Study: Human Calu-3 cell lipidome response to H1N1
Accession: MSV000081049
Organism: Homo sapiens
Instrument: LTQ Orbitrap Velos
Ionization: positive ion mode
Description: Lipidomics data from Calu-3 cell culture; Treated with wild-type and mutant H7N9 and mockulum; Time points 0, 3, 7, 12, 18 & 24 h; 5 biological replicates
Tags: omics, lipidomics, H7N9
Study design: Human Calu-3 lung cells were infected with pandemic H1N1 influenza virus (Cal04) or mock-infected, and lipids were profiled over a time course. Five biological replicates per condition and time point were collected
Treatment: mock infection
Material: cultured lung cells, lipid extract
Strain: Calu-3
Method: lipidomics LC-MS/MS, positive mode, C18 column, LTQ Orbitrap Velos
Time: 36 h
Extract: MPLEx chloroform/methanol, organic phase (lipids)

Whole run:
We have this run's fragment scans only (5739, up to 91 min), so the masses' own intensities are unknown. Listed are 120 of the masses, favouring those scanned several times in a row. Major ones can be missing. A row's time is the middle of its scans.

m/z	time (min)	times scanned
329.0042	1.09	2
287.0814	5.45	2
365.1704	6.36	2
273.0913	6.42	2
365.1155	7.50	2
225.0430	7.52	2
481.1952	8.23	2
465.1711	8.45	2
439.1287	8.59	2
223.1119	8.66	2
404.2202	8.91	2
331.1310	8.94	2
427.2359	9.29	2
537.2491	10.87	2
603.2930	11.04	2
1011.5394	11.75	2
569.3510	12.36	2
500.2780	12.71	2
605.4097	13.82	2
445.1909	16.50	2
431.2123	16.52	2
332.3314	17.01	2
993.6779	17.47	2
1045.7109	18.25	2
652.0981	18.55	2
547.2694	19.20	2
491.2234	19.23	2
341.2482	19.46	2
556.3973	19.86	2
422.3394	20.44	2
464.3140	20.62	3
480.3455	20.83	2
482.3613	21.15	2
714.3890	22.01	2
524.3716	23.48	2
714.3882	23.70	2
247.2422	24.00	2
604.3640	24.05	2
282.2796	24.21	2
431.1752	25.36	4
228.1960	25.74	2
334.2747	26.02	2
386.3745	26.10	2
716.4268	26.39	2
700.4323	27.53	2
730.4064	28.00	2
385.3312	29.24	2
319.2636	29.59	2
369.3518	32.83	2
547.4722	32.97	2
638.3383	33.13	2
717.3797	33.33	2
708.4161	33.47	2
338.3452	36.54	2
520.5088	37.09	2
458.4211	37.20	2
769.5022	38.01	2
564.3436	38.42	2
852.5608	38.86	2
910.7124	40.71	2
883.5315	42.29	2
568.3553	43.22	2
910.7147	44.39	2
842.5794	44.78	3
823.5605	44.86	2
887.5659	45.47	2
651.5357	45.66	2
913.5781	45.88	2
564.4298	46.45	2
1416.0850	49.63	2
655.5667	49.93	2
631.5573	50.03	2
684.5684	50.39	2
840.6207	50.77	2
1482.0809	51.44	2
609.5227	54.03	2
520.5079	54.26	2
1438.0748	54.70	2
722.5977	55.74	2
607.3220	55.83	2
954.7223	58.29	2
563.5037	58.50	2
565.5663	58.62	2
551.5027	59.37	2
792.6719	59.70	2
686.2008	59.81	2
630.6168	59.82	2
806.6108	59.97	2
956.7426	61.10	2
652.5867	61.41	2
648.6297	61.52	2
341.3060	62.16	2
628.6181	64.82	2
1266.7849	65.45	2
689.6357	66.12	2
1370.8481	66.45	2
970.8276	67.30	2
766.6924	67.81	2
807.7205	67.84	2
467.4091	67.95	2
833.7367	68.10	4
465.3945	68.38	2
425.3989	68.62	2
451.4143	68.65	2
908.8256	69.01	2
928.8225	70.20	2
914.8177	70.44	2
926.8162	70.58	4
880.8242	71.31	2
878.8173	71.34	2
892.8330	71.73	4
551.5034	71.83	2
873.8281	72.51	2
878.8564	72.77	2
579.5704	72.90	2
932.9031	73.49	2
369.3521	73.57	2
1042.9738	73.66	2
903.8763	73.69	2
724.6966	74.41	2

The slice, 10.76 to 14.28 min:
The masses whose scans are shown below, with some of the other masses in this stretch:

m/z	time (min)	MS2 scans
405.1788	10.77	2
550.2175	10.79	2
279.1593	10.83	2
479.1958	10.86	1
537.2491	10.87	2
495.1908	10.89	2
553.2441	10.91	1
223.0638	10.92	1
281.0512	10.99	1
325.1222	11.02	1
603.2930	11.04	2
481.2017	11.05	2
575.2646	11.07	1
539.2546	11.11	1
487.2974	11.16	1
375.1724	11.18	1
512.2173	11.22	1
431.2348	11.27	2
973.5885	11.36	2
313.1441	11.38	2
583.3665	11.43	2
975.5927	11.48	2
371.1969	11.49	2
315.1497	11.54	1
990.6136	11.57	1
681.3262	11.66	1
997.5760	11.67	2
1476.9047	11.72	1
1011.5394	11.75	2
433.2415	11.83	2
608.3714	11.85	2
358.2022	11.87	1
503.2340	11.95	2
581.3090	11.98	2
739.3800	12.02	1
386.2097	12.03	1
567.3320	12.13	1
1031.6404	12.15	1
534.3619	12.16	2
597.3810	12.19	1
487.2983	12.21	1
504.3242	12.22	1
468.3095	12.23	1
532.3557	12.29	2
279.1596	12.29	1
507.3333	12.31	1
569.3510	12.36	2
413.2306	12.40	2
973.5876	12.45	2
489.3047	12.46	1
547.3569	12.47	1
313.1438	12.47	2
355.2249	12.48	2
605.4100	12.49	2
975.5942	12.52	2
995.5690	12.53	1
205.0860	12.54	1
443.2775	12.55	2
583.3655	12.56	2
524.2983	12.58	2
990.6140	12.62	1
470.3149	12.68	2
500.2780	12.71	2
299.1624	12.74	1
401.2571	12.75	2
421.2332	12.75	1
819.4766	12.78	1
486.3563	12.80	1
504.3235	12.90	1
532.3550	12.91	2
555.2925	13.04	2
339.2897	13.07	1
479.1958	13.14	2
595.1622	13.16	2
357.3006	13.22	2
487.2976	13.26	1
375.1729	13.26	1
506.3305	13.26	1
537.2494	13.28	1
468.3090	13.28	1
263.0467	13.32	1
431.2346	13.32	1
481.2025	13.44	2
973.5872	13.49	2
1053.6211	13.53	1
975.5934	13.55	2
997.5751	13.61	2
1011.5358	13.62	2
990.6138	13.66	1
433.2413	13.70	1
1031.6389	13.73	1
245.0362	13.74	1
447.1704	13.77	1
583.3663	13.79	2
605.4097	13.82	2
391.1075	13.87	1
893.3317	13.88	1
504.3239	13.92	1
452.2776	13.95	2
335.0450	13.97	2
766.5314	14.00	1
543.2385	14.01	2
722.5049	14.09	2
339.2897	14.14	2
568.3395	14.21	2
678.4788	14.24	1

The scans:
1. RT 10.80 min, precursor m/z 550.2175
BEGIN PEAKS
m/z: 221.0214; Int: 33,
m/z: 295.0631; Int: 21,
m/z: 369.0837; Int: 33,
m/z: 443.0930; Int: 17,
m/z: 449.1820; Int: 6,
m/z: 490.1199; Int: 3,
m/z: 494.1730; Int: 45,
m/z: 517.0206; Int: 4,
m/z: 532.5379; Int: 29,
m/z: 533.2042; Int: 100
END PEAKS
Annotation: Reads as siloxane background ion. A better scan would help confirm this. (p = 0.93)

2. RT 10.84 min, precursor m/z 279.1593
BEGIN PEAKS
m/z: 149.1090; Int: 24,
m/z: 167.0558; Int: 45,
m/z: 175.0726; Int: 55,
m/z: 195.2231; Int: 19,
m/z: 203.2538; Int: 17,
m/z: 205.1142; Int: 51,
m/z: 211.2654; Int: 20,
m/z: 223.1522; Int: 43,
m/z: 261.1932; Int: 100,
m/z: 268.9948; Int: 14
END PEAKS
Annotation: Ion formula probably C16H23O4+. A better scan would help confirm this. Some main peaks are unassigned, so the spectrum may be mixed.

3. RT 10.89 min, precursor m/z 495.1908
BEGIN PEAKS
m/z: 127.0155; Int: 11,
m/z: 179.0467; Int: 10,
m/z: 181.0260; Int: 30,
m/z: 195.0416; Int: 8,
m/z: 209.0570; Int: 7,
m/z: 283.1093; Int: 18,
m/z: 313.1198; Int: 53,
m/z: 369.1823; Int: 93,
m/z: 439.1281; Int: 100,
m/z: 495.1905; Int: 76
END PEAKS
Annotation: Mass differences fit C4H8 to 439.1281. Formula candidates: C21H37O9P2+ 0.71. If right, neutral C21H36O9P2, [M+H]+. If C21H37O9P2+: assigned ions: 439.1281 C17H29O9P2+, 369.1823 C19H30O5P+, 313.1198 C15H22O5P+, 283.1093 C14H20O4P+, 209.0570 C7H14O5P+, 195.0416 C6H12O5P+, 181.0260 C5H10O5P+, 179.0467 C6H12O4P+, 127.0155 C2H8O4P+.

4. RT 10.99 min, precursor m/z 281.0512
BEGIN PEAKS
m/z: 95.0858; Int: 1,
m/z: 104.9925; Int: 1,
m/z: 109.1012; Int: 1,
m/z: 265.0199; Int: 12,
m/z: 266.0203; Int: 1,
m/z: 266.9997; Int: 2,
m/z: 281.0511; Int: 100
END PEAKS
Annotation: Unassigned.

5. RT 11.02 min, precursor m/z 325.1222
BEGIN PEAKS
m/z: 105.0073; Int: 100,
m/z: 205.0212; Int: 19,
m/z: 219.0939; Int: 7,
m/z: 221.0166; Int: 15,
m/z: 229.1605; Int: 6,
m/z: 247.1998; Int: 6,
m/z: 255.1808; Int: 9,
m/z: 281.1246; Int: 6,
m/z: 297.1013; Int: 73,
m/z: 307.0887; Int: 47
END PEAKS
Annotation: Ion formula probably C23H17O2+. A better scan would help confirm this. Some main peaks are unassigned, so the spectrum may be mixed.

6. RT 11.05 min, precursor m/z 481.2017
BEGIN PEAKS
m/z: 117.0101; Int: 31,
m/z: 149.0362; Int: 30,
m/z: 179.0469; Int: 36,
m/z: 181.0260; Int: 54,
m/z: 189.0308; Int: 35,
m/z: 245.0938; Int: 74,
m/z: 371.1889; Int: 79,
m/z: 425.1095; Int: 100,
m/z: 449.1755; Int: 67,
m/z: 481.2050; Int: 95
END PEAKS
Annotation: Probably not a sample metabolite as such: calcium adduct ion, CaC17H37N4O7S+. (p = 0.61)

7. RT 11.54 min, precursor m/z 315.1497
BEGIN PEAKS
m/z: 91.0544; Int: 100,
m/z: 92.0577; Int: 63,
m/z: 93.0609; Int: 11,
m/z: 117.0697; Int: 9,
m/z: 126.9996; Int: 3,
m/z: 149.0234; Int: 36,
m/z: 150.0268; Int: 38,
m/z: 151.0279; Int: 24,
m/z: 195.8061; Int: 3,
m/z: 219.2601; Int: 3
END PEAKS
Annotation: Small ions: 117.0697 C9H9+, 91.0544 C7H7+.

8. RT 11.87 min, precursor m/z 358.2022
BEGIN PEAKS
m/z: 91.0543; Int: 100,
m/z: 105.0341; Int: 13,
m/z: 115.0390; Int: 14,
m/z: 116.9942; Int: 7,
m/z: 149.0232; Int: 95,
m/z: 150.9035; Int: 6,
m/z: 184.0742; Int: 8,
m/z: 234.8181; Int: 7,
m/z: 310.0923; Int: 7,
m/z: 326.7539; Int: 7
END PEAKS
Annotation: Formula candidates: C21H28NO4+ 0.68. If C21H28NO4+: peaks explained: 149.0232 C8H5O3+, 115.0390 C5H7O3+, 105.0341 C7H5O+, 91.0543 C7H7+.

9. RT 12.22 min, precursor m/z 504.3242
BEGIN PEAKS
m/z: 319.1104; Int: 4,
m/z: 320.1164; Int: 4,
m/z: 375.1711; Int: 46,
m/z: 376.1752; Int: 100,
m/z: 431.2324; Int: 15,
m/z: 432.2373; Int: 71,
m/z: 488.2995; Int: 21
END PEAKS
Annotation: Ion formula probably C29H47NO4P+. A better scan would help confirm this. Some main peaks are unassigned, so the spectrum may be mixed.

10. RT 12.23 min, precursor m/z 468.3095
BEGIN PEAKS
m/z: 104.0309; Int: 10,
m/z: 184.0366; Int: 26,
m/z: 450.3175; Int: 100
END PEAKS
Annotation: Composition C22H47NO7P+; not identified further. A better scan would help confirm this. Some main peaks are unassigned, so the spectrum may be mixed.

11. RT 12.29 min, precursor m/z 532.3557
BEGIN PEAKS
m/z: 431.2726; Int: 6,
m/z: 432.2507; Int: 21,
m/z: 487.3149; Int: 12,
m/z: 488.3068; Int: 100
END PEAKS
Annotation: Formula candidates: C31H51NO4P+ 0.49.

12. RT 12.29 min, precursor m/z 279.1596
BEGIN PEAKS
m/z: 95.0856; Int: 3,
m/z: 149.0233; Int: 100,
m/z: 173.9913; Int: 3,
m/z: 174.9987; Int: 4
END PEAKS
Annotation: [M+H]+ of C16H22O4; a weak lead is Dibutyl phthalate, CCCCOC(=O)c1ccccc1C(=O)OCCCC or something close to it. (p = 0.51). Likely class: Benzene and substituted derivatives.
Peak assignments:
  149.0233 = C8H5O3+

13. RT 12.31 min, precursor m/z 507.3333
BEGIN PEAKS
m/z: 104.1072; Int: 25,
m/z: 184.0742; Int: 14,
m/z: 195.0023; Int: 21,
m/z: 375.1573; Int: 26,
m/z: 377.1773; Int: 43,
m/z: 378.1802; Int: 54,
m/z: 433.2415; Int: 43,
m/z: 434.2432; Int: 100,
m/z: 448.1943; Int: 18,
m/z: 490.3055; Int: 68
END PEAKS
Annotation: Mass differences fit NH3 to 490.3055. Formula candidates: C30H43N4O3+ 0.58. If C30H43N4O3+: assigned product ions: 490.3055 C30H40N3O3+, 434.2432 C26H32N3O3+, 378.1802 C22H24N3O3+, 104.1072 C5H14NO+.

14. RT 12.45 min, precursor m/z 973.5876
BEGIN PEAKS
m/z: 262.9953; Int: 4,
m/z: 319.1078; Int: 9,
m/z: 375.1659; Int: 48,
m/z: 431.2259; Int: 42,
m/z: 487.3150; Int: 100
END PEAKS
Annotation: Ion formula probably C58H87O8P2+. A better scan would help confirm this.

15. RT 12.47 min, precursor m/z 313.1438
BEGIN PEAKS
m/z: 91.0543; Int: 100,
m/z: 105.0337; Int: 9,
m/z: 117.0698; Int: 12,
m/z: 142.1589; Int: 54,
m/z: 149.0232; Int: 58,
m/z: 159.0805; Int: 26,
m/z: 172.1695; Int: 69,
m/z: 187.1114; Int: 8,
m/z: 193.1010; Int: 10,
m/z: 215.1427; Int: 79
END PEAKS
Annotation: [M+H]+ of C19H20O4; a weak lead is Benzyl butyl phthalate, CCCCOC(=O)c1ccccc1C(=O)OCc1ccccc1 or something close to it. (p = 0.50). Likely class: Benzene and substituted derivatives.
Peak assignments:
  215.1427 = C15H19O+ (loss of C4H2O3)
  193.1010 = C15H13+
  187.1114 = C13H15O+
  159.0805 = C11H11O+
  149.0232 = C8H5O3+
  117.0698 = C9H9+
  105.0337 = C7H5O+
  91.0543 = C7H7+

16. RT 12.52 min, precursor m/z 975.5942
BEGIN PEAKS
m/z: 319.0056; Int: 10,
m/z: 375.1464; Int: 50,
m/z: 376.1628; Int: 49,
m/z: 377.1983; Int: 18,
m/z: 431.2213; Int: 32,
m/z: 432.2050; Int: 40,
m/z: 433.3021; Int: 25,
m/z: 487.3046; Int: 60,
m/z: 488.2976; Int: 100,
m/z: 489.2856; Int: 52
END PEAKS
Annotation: Ion formula probably C58H87O8P2+. What was isolated is the M+2 isotope of that ion.

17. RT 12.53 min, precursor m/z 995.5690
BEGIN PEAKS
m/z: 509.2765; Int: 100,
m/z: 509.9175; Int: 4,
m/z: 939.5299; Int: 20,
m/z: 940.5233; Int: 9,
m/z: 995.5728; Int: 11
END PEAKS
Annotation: Ion formula probably C58H86NaO8P2+. This ion alone may not settle the call. (p = 0.75).
Peak assignments:
  995.5728 = C58H86NaO8P2+ precursor
  509.2765 = C22H48NaO7P2+

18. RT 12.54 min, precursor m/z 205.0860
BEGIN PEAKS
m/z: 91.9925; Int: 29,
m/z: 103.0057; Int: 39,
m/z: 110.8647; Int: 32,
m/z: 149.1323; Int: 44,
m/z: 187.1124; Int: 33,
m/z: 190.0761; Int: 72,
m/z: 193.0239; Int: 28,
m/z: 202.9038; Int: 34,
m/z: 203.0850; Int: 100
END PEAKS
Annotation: Ion formula probably C12H13O3+. A better scan would help confirm this.

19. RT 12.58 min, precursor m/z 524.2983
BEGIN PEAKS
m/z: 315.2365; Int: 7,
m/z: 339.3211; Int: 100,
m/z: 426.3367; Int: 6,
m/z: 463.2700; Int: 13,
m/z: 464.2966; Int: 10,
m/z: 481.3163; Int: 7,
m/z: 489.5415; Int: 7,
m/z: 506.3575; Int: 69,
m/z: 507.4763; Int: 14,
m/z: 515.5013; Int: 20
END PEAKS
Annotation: Composition C24H47NO9P+; not identified further. A better scan would help confirm this.

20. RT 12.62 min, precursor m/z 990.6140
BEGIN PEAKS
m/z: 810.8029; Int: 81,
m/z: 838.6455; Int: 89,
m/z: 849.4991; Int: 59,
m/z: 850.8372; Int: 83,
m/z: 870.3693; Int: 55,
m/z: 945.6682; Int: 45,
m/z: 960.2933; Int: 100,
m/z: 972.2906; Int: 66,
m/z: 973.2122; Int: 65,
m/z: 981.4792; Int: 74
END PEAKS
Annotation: Ion formula probably C58H90NO8P2+. This ion alone may not settle the call. Some main peaks are unassigned, so the spectrum may be mixed.

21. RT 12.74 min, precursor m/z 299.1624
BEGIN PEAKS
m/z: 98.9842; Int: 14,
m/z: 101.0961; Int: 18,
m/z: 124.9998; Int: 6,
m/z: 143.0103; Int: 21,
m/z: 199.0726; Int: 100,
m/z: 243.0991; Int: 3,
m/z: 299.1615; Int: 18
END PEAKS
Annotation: [M+H]+ of C12H27O6P; a weak lead is Bis(2-butoxyethyl) hydrogen phosphate, CCCCOCCOP(=O)(O)OCCOCCCC or something close to it. (p = 0.70).
Structure candidates for C12H27O6P [M+H]+, most likely first:
  Bis(2-butoxyethyl) hydrogen phosphate, CCCCOCCOP(=O)(O)OCCOCCCC (26%)
  bis(1-butoxyethyl) hydrogen phosphate, CCCCOC(C)OP(=O)(O)OC(C)OCCCC (3%)
  not listed (71%)
Peak assignments:
  299.1615 = C12H28O6P+ precursor
  199.0726 = C6H16O5P+
  143.0103 = C2H8O5P+
  124.9998 = C2H6O4P+
  101.0961 = C6H13O+
  98.9842 = H4O4P+

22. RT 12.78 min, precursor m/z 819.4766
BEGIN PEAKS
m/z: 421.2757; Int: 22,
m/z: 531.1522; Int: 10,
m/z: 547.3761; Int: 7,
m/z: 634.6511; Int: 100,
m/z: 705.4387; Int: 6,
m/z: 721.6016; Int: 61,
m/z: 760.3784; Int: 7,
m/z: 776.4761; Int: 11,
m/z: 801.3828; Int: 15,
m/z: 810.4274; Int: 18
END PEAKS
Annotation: Ion formula probably C36H78NaO14P2+. This ion alone may not settle the call. Some main peaks are unassigned, so the spectrum may be mixed.

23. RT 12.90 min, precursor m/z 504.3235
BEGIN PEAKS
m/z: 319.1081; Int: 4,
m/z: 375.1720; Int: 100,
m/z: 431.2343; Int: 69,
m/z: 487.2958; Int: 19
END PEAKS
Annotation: Ion formula probably C29H47NO4P+. (p = 0.59).
Structure candidates for C29H43O4P [M+NH4]+, most likely first:
  CC(C)(C)c1cc2c(c(C(C)(C)C)c1)OP(=O)(O)Oc1c(cc(C(C)(C)C)cc1C(C)(C)C)C2 (38%)
  not listed (62%)
Peak assignments:
  487.2958 = C29H44O4P+ (loss of NH3)
  431.2343 = C25H36O4P+ (loss of C4H11N)
  375.1720 = C21H28O4P+

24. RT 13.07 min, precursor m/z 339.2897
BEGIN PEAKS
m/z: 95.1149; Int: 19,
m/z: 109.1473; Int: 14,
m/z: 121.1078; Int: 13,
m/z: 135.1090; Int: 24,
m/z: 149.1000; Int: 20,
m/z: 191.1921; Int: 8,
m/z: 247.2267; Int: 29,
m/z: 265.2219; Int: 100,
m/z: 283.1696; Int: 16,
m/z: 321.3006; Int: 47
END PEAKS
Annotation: Ion formula probably C21H39O3+.

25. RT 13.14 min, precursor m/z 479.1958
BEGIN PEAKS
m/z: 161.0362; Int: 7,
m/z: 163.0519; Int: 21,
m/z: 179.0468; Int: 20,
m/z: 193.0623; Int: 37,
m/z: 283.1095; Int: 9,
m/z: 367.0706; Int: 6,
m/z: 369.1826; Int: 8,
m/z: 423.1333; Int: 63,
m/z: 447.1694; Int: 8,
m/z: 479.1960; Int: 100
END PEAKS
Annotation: Ion formula probably C21H37O8P2+. (p = 0.58).
Peak assignments:
  479.1960 = C21H37O8P2+ precursor
  447.1694 = C20H33O7P2+ (loss of CH4O)
  423.1333 = C17H29O8P2+ (loss of C4H8)
  369.1826 = C19H30O5P+
  367.0706 = C13H21O8P2+
  283.1095 = C14H20O4P+
  193.0623 = C7H14O4P+
  179.0468 = C6H12O4P+
  163.0519 = C6H12O3P+
  161.0362 = C6H10O3P+

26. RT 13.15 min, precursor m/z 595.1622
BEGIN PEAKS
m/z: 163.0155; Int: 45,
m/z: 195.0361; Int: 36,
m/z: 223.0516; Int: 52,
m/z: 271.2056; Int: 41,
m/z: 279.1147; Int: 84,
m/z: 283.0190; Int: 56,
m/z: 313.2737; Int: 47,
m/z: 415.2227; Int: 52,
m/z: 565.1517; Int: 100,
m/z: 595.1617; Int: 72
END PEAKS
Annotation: Mass differences fit CH2O to 565.1517.

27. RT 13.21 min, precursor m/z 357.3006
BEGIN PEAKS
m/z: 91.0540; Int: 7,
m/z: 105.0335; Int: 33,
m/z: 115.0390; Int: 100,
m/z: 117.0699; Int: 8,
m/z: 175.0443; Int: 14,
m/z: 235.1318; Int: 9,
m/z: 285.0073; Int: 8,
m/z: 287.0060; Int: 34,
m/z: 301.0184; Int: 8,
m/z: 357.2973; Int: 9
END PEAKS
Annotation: Small ions: 117.0699 C9H9+, 115.0390 C5H7O3+, 91.0540 C7H7+.

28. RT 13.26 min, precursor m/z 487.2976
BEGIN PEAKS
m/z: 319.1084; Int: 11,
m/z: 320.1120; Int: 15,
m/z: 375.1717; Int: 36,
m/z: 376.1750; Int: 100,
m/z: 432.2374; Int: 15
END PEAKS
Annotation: Ion formula probably C29H44O4P+. Some main peaks are unassigned, so the spectrum may be mixed.

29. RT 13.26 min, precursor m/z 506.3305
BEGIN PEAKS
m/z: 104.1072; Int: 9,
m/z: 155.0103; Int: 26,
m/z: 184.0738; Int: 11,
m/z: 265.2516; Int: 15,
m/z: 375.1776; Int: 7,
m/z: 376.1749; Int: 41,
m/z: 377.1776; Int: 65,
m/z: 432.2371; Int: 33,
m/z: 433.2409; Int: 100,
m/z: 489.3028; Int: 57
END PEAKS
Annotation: Mass differences fit NH3 to 489.3028. Small ions: 104.1072 C5H14NO+. Formula candidates: C23H49NNaO9+ 0.31.

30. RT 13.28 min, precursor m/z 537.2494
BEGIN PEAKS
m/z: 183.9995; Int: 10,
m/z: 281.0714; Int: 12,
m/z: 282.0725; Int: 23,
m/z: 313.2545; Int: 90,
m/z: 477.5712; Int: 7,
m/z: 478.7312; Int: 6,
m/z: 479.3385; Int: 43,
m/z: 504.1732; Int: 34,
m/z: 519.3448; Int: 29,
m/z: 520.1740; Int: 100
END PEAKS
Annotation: Reads as siloxane background ion. A better scan would help confirm this. (p = 0.93)

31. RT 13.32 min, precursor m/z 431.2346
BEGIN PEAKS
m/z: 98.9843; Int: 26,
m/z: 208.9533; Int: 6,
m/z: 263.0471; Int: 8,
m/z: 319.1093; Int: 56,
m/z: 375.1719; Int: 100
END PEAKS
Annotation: Mass differences fit C4H8 to 375.1719. Formula candidates: C25H36O4P+ 0.29.

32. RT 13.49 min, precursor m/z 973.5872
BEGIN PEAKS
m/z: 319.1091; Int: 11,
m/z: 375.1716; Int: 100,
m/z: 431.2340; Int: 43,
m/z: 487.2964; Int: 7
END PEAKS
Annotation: Ion formula probably C58H87O8P2+. (p = 0.83).
Peak assignments:
  375.1716 = C21H28O4P+
  319.1091 = C17H20O4P+

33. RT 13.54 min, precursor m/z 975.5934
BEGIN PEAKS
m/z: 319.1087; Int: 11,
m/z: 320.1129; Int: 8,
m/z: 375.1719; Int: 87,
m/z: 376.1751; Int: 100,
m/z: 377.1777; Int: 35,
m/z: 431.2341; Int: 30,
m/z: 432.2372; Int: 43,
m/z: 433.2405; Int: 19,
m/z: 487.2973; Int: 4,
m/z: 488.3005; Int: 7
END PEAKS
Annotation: Ion formula probably C58H87O8P2+. What was isolated is the M+2 isotope of that ion.

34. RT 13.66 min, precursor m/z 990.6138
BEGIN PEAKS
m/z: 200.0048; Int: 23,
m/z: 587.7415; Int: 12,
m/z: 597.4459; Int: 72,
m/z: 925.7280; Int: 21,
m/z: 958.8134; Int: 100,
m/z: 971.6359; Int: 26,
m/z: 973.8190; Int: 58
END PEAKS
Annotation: Ion formula probably C58H90NO8P2+. This ion alone may not settle the call.

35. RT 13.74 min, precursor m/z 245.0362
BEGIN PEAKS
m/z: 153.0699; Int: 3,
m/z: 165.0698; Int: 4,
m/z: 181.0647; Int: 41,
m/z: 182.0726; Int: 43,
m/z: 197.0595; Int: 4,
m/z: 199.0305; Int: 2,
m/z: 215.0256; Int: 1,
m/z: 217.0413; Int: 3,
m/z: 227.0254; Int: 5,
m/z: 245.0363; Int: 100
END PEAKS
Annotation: Ion formula probably C14H10ClO2+. (p = 0.66).
Peak assignments:
  245.0363 = C14H10ClO2+ precursor
  227.0254 = C14H8ClO+ (loss of H2O)
  217.0413 = C13H10ClO+ (loss of CO)
  199.0305 = C13H8Cl+ (loss of CH2O2)
  197.0595 = C13H9O2+ (loss of CHCl)
  182.0726 = C13H10O+•
  181.0647 = C13H9O+ (loss of CHClO)
  165.0698 = C13H9+ (loss of CHClO2)
  153.0699 = C12H9+ (loss of C2HClO2)

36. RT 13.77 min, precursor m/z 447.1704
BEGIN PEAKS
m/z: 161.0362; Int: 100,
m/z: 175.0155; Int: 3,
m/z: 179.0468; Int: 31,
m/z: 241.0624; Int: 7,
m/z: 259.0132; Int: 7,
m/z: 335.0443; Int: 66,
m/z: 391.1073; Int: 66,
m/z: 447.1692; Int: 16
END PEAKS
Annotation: Mass differences fit C4H8 to 391.1073. Formula candidates: C20H33O7P2+ 0.33.

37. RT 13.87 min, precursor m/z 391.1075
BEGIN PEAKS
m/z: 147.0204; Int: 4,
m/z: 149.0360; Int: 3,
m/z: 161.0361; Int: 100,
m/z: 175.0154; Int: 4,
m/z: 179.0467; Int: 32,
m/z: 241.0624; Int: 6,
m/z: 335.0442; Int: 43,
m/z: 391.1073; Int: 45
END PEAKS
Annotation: Reads as metal adduct ion. (p = 0.65)

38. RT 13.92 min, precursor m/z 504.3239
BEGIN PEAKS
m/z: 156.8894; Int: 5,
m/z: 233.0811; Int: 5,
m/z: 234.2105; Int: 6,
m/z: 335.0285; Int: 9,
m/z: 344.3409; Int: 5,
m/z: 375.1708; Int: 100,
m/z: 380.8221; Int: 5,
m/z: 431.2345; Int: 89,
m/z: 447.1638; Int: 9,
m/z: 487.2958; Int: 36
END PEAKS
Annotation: Ion formula probably C29H47NO4P+. (p = 0.59).
Structure candidates for C29H43O4P [M+NH4]+, most likely first:
  CC(C)(C)c1cc2c(c(C(C)(C)C)c1)OP(=O)(O)Oc1c(cc(C(C)(C)C)cc1C(C)(C)C)C2 (37%)
  not listed (63%)
Peak assignments:
  487.2958 = C29H44O4P+ (loss of NH3)
  431.2345 = C25H36O4P+ (loss of C4H11N)
  375.1708 = C21H28O4P+

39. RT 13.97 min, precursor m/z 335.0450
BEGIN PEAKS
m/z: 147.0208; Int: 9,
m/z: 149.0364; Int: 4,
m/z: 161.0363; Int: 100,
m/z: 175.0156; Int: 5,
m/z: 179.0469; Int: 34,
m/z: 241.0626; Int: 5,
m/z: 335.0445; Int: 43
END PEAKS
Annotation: Reads as metal adduct ion. (p = 0.74)

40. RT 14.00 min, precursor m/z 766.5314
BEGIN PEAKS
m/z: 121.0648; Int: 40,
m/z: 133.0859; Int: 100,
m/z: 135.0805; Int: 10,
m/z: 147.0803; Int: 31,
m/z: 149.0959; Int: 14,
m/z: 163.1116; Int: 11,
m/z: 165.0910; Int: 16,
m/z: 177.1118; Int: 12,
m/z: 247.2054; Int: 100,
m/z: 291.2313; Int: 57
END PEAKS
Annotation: [M+NH4]+ of C39H72O13; a weak lead is CCCCCCCCCc1ccc(OCCOCCOCCOCCOCCOCCOCCOCCOCCOCCOCCOCCO)cc1 or something close to it. (p = 0.52).
Structure candidates for C39H72O13 [M+NH4]+, most likely first:
  CCCCCCCCCc1ccc(OCCOCCOCCOCCOCCOCCOCCOCCOCCOCCOCCOCCO)cc1 (36%)
  CCC(C)CCC(CC)c1ccc(OCCOCCOCCOCCOCCOCCOCCOCCOCCOCCOCCOCCO)cc1 (4%)
  CCCCCCC(C)(C)c1ccc(OCCOCCOCCOCCOCCOCCOCCOCCOCCOCCOCCOCCO)cc1 (3%)
  not listed (57%)
Peak assignments:
  291.2313 = C19H31O2+
  247.2054 = C17H27O+
  177.1118 = C8H17O4+
  165.0910 = C10H13O2+
  163.1116 = C11H15O+
  149.0959 = C10H13O+
  147.0803 = C10H11O+
  135.0805 = C9H11O+
  133.0859 = C6H13O3+
  121.0648 = C8H9O+

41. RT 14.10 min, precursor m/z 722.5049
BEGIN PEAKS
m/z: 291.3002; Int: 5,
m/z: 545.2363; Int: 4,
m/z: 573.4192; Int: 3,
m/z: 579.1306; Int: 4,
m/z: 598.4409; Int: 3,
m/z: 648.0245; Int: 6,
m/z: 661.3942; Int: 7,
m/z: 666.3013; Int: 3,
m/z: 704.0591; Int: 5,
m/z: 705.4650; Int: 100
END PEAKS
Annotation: Composition C37H72NO12+; not identified further. A better scan would help confirm this.

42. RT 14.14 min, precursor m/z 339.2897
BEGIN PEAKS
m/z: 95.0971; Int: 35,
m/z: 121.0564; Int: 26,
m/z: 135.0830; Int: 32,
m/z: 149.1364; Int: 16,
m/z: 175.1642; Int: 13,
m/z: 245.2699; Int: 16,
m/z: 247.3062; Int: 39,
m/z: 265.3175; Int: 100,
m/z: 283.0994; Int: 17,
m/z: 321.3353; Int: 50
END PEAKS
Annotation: Composition C21H39O3+; not identified further. A better scan would help confirm this. Some main peaks are unassigned, so the spectrum may be mixed.

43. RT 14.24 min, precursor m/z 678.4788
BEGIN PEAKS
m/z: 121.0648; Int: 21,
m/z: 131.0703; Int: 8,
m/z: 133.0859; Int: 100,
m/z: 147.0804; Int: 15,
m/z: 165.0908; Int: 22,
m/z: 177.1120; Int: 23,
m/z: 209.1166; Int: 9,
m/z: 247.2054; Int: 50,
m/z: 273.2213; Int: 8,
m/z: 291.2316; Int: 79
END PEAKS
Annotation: [M+NH4]+ of C35H64O11; a weak lead is CCCCCCCCCc1ccc(OCCOCCOCCOCCOCCOCCOCCOCCOCCOCCO)cc1 or something close to it. (p = 0.53).
Structure candidates for C35H64O11 [M+NH4]+, most likely first:
  CCCCCCCCCc1ccc(OCCOCCOCCOCCOCCOCCOCCOCCOCCOCCO)cc1 (27%)
  CC(C)CC(C)CC(C)c1ccc(OCCOCCOCCOCCOCCOCCOCCOCCOCCOCCO)cc1 (6%)
  CCC(C)CCC(CC)c1ccc(OCCOCCOCCOCCOCCOCCOCCOCCOCCOCCO)cc1 (6%)
  CCCCCCC(C)(C)c1ccc(OCCOCCOCCOCCOCCOCCOCCOCCOCCOCCO)cc1 (4%)
  CC(C)CCCCCCc1ccc(OCCOCCOCCOCCOCCOCCOCCOCCOCCOCCO)cc1 (3%)
  not listed (54%)
Peak assignments:
  291.2316 = C19H31O2+
  273.2213 = C19H29O+
  247.2054 = C17H27O+
  209.1166 = C12H17O3+
  177.1120 = C8H17O4+
  165.0908 = C10H13O2+
  147.0804 = C10H11O+
  133.0859 = C6H13O3+
  131.0703 = C6H11O3+
  121.0648 = C8H9O+

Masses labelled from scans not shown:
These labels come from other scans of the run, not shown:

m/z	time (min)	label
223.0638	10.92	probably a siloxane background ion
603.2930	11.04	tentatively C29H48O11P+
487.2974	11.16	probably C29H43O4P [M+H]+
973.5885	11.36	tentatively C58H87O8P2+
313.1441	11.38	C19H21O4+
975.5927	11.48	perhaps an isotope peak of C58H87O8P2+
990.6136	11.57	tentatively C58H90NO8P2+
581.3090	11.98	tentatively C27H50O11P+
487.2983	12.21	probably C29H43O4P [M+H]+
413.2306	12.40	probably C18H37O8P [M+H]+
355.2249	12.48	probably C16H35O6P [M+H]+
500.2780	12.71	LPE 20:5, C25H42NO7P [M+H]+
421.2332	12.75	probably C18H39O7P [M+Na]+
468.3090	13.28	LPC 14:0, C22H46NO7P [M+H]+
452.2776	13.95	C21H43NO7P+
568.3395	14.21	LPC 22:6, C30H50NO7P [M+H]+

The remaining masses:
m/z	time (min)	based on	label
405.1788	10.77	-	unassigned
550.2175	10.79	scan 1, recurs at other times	probably a siloxane background ion (perhaps background, or a peak's tail)
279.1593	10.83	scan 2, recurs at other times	tentatively C16H23O4+ (the spectrum may be mixed) (perhaps background, or a peak's tail)
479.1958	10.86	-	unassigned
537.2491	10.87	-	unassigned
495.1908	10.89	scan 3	unassigned
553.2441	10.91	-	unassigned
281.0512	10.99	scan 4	unassigned
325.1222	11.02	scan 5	tentatively C23H17O2+ (the spectrum may be mixed)
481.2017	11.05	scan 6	probably a calcium adduct ion
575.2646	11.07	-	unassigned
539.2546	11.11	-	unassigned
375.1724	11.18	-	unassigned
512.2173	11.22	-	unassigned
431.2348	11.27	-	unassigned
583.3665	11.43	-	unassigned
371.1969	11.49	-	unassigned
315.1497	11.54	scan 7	unassigned
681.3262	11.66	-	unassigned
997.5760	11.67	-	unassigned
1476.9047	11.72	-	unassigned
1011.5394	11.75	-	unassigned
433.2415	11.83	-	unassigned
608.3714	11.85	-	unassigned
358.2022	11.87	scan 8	unassigned
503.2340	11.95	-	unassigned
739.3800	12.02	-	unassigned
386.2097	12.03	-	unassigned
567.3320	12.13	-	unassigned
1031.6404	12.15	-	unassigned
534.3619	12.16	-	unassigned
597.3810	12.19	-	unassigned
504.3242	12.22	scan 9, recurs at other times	tentatively C29H47NO4P+ (the spectrum may be mixed) (perhaps background, or a peak's tail)
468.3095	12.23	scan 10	probably C22H47NO7P+ (the spectrum may be mixed)
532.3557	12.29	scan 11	unassigned
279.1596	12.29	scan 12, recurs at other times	tentatively Dibutyl phthalate or an isomer, C16H22O4 [M+H]+, usually a lab contaminant (perhaps background, or a peak's tail)
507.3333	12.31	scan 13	unassigned
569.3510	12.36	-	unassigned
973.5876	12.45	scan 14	tentatively C58H87O8P2+
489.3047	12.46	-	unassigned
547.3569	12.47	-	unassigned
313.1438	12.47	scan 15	tentatively Benzyl butyl phthalate or an isomer, C19H20O4 [M+H]+, usually a lab contaminant
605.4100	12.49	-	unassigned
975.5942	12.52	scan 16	perhaps an isotope peak of C58H87O8P2+
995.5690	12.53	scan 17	tentatively C58H86NaO8P2+
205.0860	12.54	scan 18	tentatively C12H13O3+
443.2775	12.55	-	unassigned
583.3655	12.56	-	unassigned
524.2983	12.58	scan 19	probably C24H47NO9P+
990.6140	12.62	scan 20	tentatively C58H90NO8P2+ (the spectrum may be mixed)
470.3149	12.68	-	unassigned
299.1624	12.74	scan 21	tentatively Bis(2-butoxyethyl) hydrogen phosphate or an isomer, C12H27O6P [M+H]+, usually a lab contaminant
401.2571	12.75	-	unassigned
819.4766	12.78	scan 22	tentatively C36H78NaO14P2+ (the spectrum may be mixed)
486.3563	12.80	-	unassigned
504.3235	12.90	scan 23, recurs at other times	tentatively C29H47NO4P+ (perhaps background, or a peak's tail)
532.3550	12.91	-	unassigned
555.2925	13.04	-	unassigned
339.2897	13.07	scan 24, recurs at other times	tentatively C21H39O3+ (perhaps background, or a peak's tail)
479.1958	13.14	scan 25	tentatively C21H37O8P2+
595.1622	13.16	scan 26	unassigned
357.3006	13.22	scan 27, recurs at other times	unassigned (perhaps background, or a peak's tail)
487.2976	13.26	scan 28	tentatively C29H44O4P+ (the spectrum may be mixed)
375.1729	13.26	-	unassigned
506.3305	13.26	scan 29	unassigned
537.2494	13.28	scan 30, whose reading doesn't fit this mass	unassigned
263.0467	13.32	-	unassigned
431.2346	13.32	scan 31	unassigned
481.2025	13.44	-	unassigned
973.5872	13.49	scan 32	tentatively C58H87O8P2+
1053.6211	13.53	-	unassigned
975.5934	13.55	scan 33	perhaps an isotope peak of C58H87O8P2+
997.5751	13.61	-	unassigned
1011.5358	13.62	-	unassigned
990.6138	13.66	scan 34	tentatively C58H90NO8P2+
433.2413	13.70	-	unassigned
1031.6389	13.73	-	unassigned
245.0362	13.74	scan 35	tentatively C14H10ClO2+
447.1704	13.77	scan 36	unassigned
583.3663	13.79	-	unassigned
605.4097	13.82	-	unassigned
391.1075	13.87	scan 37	probably a metal adduct ion
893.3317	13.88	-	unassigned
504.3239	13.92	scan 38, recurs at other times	tentatively C29H47NO4P+ (perhaps background, or a peak's tail)
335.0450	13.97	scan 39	probably a metal adduct ion
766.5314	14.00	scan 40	tentatively CCCCCCCCCc1ccc(OCCOCCOCCOCCOCCOCCOCCOCCOCCOCCOCCOCCO)cc1 or an isomer, C39H72O13 [M+NH4]+, usually a lab contaminant
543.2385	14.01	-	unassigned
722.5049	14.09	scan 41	probably C37H72NO12+
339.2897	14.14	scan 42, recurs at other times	probably C21H39O3+ (the spectrum may be mixed) (perhaps background, or a peak's tail)
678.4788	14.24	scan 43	tentatively CCCCCCCCCc1ccc(OCCOCCOCCOCCOCCOCCOCCOCCOCCOCCO)cc1 or an isomer, C35H64O11 [M+NH4]+, usually a lab contaminant